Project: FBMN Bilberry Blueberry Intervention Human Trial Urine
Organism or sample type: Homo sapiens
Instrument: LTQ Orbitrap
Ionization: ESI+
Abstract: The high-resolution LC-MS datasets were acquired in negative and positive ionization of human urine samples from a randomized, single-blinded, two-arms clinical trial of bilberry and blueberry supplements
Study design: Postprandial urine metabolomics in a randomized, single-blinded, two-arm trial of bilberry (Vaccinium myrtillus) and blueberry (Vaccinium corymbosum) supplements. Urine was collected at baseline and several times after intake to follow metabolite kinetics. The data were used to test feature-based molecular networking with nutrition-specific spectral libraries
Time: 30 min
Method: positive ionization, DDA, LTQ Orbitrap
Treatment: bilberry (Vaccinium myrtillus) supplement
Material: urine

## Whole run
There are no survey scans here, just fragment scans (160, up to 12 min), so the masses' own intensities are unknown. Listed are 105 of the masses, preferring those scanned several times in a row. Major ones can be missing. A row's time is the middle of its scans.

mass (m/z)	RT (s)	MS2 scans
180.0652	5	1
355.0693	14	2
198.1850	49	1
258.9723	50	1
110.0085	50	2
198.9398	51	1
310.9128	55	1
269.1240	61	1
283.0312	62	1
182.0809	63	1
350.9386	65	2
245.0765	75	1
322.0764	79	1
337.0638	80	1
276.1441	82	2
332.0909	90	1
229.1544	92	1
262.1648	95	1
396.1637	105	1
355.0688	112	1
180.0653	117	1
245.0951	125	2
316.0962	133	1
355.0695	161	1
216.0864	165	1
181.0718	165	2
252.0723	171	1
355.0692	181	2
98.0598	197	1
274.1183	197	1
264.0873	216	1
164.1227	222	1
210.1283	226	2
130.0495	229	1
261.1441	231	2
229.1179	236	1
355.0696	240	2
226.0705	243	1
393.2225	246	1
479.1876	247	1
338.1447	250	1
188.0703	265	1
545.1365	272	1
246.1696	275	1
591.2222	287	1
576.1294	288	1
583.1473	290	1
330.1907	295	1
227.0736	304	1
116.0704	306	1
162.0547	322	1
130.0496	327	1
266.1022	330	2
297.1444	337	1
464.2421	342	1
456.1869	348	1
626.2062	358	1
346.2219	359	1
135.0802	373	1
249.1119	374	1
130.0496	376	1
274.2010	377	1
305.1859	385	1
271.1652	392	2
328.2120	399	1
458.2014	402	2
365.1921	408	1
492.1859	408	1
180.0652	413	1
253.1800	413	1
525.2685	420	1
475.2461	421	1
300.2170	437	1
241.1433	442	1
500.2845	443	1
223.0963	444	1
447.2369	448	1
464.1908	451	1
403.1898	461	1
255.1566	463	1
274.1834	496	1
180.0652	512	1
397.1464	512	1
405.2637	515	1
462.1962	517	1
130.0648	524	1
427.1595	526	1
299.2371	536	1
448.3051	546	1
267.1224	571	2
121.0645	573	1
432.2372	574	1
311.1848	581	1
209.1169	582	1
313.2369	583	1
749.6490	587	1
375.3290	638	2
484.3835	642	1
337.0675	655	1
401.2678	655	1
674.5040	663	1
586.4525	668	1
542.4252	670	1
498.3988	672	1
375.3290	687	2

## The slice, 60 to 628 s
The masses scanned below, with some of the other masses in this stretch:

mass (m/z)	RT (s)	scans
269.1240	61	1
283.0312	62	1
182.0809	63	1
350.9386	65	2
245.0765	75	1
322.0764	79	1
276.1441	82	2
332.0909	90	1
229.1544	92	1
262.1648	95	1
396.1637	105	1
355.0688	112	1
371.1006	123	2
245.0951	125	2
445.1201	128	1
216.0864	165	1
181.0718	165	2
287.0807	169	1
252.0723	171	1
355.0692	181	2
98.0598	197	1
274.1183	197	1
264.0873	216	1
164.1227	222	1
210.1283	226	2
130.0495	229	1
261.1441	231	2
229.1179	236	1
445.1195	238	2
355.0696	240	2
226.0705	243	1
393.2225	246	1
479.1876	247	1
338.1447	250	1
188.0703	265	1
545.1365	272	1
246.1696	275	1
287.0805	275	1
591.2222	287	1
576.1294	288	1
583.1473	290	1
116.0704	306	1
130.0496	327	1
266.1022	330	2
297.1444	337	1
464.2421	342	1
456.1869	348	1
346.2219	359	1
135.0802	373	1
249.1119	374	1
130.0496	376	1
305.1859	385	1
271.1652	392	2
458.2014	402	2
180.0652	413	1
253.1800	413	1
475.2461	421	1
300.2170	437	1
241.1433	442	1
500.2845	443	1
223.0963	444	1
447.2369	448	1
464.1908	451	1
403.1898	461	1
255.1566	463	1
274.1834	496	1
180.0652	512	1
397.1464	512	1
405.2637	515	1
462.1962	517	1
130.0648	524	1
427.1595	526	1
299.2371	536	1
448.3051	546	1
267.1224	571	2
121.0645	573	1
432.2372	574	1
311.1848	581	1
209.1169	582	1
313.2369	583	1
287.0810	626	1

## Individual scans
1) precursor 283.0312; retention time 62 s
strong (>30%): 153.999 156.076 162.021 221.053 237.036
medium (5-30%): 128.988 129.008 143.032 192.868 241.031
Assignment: Not annotated.

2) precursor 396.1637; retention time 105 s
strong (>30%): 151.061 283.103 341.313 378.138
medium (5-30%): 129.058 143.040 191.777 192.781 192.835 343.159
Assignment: No confident match or formula.

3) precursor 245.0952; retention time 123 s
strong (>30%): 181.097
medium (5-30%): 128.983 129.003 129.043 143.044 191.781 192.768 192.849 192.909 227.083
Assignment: Likely formula C10H16N2O3S ([M+H]+, ion C10H17N2O3S+). Estimated probability 0.84. Class: Carboxylic acids and derivatives.
Peaks:
181.097 C9H13N2O2+
Candidates for C10H16N2O3S [M+H]+, with the chance of each:
Cyclo(L-Pro-OMet), C[S+]([O-])CCC1NC(=O)C2CCCN2C1=O (14%)
not listed (86%)

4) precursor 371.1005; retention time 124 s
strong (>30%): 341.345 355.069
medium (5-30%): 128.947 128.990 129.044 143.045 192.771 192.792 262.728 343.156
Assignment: Not annotated.

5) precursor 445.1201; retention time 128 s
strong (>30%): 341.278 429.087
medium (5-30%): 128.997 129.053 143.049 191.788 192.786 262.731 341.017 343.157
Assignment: Likely siloxane background ion. A better scan would help confirm this. Estimated probability 0.93.

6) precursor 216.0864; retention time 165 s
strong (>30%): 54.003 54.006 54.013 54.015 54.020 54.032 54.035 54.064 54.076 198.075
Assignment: Best ion formula, uncertain: C9H14NO5+. Much of the strong signal is not assigned to this ion.

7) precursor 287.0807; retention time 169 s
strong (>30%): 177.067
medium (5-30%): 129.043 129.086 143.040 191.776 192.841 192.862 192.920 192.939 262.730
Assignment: Best ion formula, uncertain: C9H21O6P2+. Estimated probability 0.58.
Peaks:
177.067 C7H14O3P+
Candidates for C9H20O6P2 [M+H]+, with the chance of each:
CCC1(COP(C)(=O)OC)COP(C)(=O)OC1 (38%)
not listed (62%)

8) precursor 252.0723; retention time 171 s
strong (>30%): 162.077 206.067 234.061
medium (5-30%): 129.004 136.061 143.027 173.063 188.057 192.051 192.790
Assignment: Likely formula C9H9N5O4 ([M+H]+, ion C9H10N5O4+). Estimated probability 0.84.
Peaks:
234.061 C9H8N5O3+
206.067 C8H8N5O2+
192.051 C7H6N5O2+
188.057 C8H6N5O+
162.077 C7H8N5+
136.061 C5H6N5+
Candidates for C9H9N5O4 [M+H]+, with the chance of each:
2-(9H-purin-6-ylamino)butanedioic acid, O=C(O)CC(Nc1ncnc2[nH]cnc12)C(=O)O (20%)
not listed (80%)

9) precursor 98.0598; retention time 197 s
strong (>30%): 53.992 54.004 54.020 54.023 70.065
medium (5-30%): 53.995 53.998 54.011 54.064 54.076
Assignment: Ion formula C5H8NO+; adduct and structure open. A better scan would help confirm this. Much of the strong signal is not assigned to this ion.

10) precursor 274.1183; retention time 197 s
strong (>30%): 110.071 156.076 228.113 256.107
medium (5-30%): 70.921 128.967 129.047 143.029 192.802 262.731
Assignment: Likely formula C14H15N3O3 ([M+H]+, ion C14H16N3O3+). Estimated probability 0.86.
Peaks:
256.107 C14H14N3O2+
228.113 C13H14N3O+
156.076 C6H10N3O2+
110.071 C5H8N3+

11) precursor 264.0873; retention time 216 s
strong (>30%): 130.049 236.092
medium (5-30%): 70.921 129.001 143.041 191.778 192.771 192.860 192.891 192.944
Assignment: Formula candidates: C13H14NO5+ 0.15. Neutral losses: CO to 236.092.

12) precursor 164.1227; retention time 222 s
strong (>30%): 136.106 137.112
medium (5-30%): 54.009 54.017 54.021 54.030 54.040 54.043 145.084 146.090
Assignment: Neutral losses: HCN to 137.112.

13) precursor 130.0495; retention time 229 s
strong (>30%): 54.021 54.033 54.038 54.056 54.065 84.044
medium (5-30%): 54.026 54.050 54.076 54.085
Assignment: Ion formula C5H8NO3+; adduct and structure open. A better scan would help confirm this.

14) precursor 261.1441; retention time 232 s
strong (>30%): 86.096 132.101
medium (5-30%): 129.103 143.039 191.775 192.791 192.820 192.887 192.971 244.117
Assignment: Tentatively gamma-Glutamylleucine, CC(C)CC(NC(=O)CCC(N)C(=O)O)C(=O)O or a related isomer (C11H20N2O5, [M+H]+). Estimated probability 0.58. Class: Carboxylic acids and derivatives.
Peaks:
244.117 C11H18NO5+
132.101 C6H14NO2+
129.103 C6H13N2O+
86.096 C5H12N+
Candidates for C11H20N2O5 [M+H]+, with the chance of each:
gamma-Glutamylleucine, CC(C)CC(NC(=O)CCC(N)C(=O)O)C(=O)O (43%)
gamma-Glu-Ile, CCC(C)C(NC(=O)CCC(N)C(=O)O)C(=O)O (18%)
Glu-Leu, CC(C)CC(NC(=O)C(N)CCC(=O)O)C(=O)O (3%)
not listed (36%)

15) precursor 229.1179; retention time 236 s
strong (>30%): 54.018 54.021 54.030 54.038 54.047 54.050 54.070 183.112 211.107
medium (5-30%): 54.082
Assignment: Best ion formula, uncertain: C10H17N2O4+. Much of the strong signal is not assigned to this ion.

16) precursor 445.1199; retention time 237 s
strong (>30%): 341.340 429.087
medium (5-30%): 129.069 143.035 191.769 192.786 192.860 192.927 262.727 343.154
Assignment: Unassigned.

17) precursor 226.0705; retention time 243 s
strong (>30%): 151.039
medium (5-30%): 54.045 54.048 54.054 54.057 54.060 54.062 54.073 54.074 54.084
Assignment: Best ion formula, uncertain: C10H12NO5+. Much of the strong signal is not assigned to this ion.

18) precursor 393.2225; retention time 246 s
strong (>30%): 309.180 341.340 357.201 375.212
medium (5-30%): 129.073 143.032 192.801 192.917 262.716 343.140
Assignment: Best ion formula, uncertain: C17H33N2O8+. Estimated probability 0.66.
Peaks:
375.212 C17H31N2O7+
357.201 C17H29N2O6+
309.180 C16H25N2O4+

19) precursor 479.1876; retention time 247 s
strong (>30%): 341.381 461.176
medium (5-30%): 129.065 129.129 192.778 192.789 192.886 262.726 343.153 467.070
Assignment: Neutral losses: H2O to 461.176.

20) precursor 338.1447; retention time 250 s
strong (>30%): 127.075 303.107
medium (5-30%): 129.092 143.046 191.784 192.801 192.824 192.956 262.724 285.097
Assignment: Best ion formula, uncertain: C13H24NO9+. Estimated probability 0.74.
Peaks:
303.107 C13H19O8+
285.097 C13H17O7+
127.075 C7H11O2+

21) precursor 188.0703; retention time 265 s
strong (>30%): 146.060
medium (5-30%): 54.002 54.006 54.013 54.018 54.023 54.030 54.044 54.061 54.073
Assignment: Ion formula C11H10NO2+; adduct and structure open.

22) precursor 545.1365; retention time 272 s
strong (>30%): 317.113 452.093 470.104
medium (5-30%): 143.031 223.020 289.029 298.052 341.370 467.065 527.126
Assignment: Likely formula C21H28N4O9S2 ([M+H]+, ion C21H29N4O9S2+). Estimated probability 0.83. Class: Carboxylic acids and derivatives.
Peaks:
527.126 C21H27N4O8S2+
470.104 C19H24N3O7S2+
452.093 C19H22N3O6S2+
Candidates for C21H28N4O9S2 [M+H]+, with the chance of each:
NC(CSSCC(NC(=O)CCC(NC(=O)Cc1ccccc1)C(=O)O)C(=O)NCC(=O)O)C(=O)O (in silico) (17%)
not listed (83%)

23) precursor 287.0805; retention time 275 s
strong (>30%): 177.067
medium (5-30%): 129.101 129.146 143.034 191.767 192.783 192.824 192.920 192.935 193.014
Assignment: Best ion formula, uncertain: C9H21O6P2+. A better scan would help confirm this. Estimated probability 0.69.
Peaks:
177.067 C7H14O3P+
Candidates for C9H20O6P2 [M+H]+, with the chance of each:
CCC1(COP(C)(=O)OC)COP(C)(=O)OC1 (24%)
not listed (76%)

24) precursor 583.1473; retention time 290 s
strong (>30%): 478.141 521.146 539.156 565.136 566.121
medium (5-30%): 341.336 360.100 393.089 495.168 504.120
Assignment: Formula candidates: C30H28KN2O8+ 0.41; C29H28ClN2O9+ 0.09. Neutral losses: NH3 to 566.121, H2O to 565.136, CO2 to 539.156.

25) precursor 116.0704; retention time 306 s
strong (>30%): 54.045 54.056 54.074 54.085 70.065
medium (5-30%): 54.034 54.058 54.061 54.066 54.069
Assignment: Ion formula C5H10NO2+; adduct and structure open. A better scan would help confirm this. Much of the strong signal is not assigned to this ion.

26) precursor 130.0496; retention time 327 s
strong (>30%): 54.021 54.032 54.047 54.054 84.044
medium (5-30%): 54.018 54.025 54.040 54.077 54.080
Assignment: Ion formula C5H8NO3+; adduct and structure open. Possibly formed in the source.

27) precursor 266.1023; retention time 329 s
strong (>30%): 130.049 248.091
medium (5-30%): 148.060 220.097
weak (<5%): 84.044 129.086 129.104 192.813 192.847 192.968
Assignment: Tentatively N-Phenylacetylglutamic acid, O=C(O)CCC(NC(=O)Cc1ccccc1)C(=O)O or a related isomer (C13H15NO5, [M+H]+). Estimated probability 0.68. Class: Carboxylic acids and derivatives.
Peaks:
248.091 C13H14NO4+
220.097 C12H14NO3+
148.060 C5H10NO4+
130.049 C5H8NO3+
Candidates for C13H15NO5 [M+H]+, with the chance of each:
N-Phenylacetylglutamic acid, O=C(O)CCC(NC(=O)Cc1ccccc1)C(=O)O (50%)
not listed (50%)

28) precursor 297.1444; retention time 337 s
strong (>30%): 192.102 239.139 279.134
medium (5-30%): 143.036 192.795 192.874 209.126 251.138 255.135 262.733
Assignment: Likely formula C14H20N2O5 ([M+H]+, ion C14H21N2O5+). Estimated probability 0.77.
Peaks:
279.134 C14H19N2O4+
251.138 C13H19N2O3+
239.139 C12H19N2O3+
192.102 C11H14NO2+

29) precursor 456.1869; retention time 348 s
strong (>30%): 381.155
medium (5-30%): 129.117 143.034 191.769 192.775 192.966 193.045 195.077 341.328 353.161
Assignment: Best ion formula, uncertain: C22H26N5O6+. Estimated probability 0.54.
Peaks:
381.155 C20H21N4O4+
195.077 C9H11N2O3+
193.045 C5H9N2O6+

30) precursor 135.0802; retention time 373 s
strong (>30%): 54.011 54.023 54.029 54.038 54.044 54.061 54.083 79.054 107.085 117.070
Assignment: Likely formula C9H10O ([M+H]+, ion C9H11O+). Much of the strong signal is not assigned to this ion.

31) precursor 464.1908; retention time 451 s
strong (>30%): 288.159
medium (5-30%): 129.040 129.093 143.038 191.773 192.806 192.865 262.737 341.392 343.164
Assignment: Best ion formula, uncertain: C23H30NO9+. Estimated probability 0.73.
Peaks:
288.159 C17H22NO3+

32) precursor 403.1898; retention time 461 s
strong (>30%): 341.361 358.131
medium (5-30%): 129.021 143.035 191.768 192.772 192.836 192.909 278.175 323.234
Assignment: Neutral losses: C2H7N to 358.131, SO3 to 323.234.

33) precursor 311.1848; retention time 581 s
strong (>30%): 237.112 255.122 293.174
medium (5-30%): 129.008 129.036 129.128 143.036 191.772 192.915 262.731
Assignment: Likely formula C17H26O5 ([M+H]+, ion C17H27O5+). A better scan would help confirm this. Estimated probability 0.73.
Peaks:
293.174 C17H25O4+
255.122 C13H19O5+
237.112 C13H17O4+
129.128 C8H17O+

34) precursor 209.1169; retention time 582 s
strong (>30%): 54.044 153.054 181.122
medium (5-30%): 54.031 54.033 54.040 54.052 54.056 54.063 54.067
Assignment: Ion formula C12H17O3+; adduct and structure open. Much of the strong signal is not assigned to this ion.

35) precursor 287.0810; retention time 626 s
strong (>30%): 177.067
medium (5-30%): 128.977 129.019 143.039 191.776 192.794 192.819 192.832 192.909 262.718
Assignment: Likely formula C9H20O6P2 ([M+H]+, ion C9H21O6P2+). A better scan would help confirm this. Estimated probability 0.70.
Peaks:
177.067 C7H14O3P+
Candidates for C9H20O6P2 [M+H]+, with the chance of each:
CCC1(COP(C)(=O)OC)COP(C)(=O)OC1 (34%)
not listed (66%)

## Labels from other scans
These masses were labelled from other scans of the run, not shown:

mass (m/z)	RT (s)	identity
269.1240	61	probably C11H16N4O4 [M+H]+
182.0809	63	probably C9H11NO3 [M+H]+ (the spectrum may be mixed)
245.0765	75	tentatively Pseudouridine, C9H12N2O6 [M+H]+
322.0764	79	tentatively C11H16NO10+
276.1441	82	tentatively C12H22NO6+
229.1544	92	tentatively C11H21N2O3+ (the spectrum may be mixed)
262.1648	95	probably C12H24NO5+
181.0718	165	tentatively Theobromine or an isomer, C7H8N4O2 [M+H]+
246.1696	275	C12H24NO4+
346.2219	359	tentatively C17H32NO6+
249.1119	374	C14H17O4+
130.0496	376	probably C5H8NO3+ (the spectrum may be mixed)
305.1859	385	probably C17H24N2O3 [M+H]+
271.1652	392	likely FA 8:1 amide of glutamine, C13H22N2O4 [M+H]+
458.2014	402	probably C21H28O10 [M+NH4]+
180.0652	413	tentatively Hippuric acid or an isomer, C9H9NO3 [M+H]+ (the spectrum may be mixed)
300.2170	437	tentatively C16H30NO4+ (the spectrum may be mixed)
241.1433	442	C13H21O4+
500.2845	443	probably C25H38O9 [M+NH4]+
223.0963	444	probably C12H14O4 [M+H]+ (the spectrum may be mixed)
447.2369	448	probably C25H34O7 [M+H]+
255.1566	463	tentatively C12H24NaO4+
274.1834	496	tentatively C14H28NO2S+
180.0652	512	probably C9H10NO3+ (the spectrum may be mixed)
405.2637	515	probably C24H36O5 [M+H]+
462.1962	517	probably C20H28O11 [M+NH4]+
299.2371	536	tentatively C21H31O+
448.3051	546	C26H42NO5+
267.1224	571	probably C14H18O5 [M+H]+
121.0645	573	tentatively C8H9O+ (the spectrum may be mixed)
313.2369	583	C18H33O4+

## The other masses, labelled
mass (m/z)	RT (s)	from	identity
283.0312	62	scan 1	unknown
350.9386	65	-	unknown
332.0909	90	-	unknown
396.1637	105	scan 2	unknown
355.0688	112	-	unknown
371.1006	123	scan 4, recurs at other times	unknown (perhaps background, or a peak's tail)
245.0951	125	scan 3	probably C10H16N2O3S [M+H]+
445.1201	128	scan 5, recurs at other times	probably a siloxane background ion (perhaps background, or a peak's tail)
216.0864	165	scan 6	tentatively C9H14NO5+ (the spectrum may be mixed)
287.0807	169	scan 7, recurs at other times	tentatively C9H21O6P2+ (perhaps background, or a peak's tail)
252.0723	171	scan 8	probably C9H9N5O4 [M+H]+
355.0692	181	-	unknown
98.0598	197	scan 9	probably C5H8NO+ (the spectrum may be mixed)
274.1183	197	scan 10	probably C14H15N3O3 [M+H]+
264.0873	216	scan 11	unknown
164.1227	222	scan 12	unknown
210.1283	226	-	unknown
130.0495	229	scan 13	probably C5H8NO3+
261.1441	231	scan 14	tentatively gamma-Glutamylleucine or an isomer, C11H20N2O5 [M+H]+
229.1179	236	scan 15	tentatively C10H17N2O4+ (the spectrum may be mixed)
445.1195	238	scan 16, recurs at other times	unknown (perhaps background, or a peak's tail)
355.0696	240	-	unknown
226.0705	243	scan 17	tentatively C10H12NO5+ (the spectrum may be mixed)
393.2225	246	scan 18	tentatively C17H33N2O8+
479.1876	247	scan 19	unknown
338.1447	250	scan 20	tentatively C13H24NO9+
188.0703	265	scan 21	probably C11H10NO2+
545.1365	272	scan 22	probably C21H28N4O9S2 [M+H]+
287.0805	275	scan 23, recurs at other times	tentatively C9H21O6P2+ (perhaps background, or a peak's tail)
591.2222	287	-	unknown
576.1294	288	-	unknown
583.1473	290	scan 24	unknown
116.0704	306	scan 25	probably C5H10NO2+ (the spectrum may be mixed)
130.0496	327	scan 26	probably C5H8NO3+
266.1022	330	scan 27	tentatively N-Phenylacetylglutamic acid or an isomer, C13H15NO5 [M+H]+
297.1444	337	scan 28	probably C14H20N2O5 [M+H]+
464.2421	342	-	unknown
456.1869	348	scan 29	tentatively C22H26N5O6+
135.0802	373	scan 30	probably C9H10O [M+H]+ (the spectrum may be mixed)
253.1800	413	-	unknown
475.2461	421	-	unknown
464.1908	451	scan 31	tentatively C23H30NO9+
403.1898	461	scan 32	unknown
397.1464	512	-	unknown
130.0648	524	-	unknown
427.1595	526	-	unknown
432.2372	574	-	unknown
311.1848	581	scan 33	probably C17H26O5 [M+H]+
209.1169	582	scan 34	probably C12H17O3+ (the spectrum may be mixed)
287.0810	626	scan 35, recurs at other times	probably C9H20O6P2 [M+H]+ (perhaps background, or a peak's tail)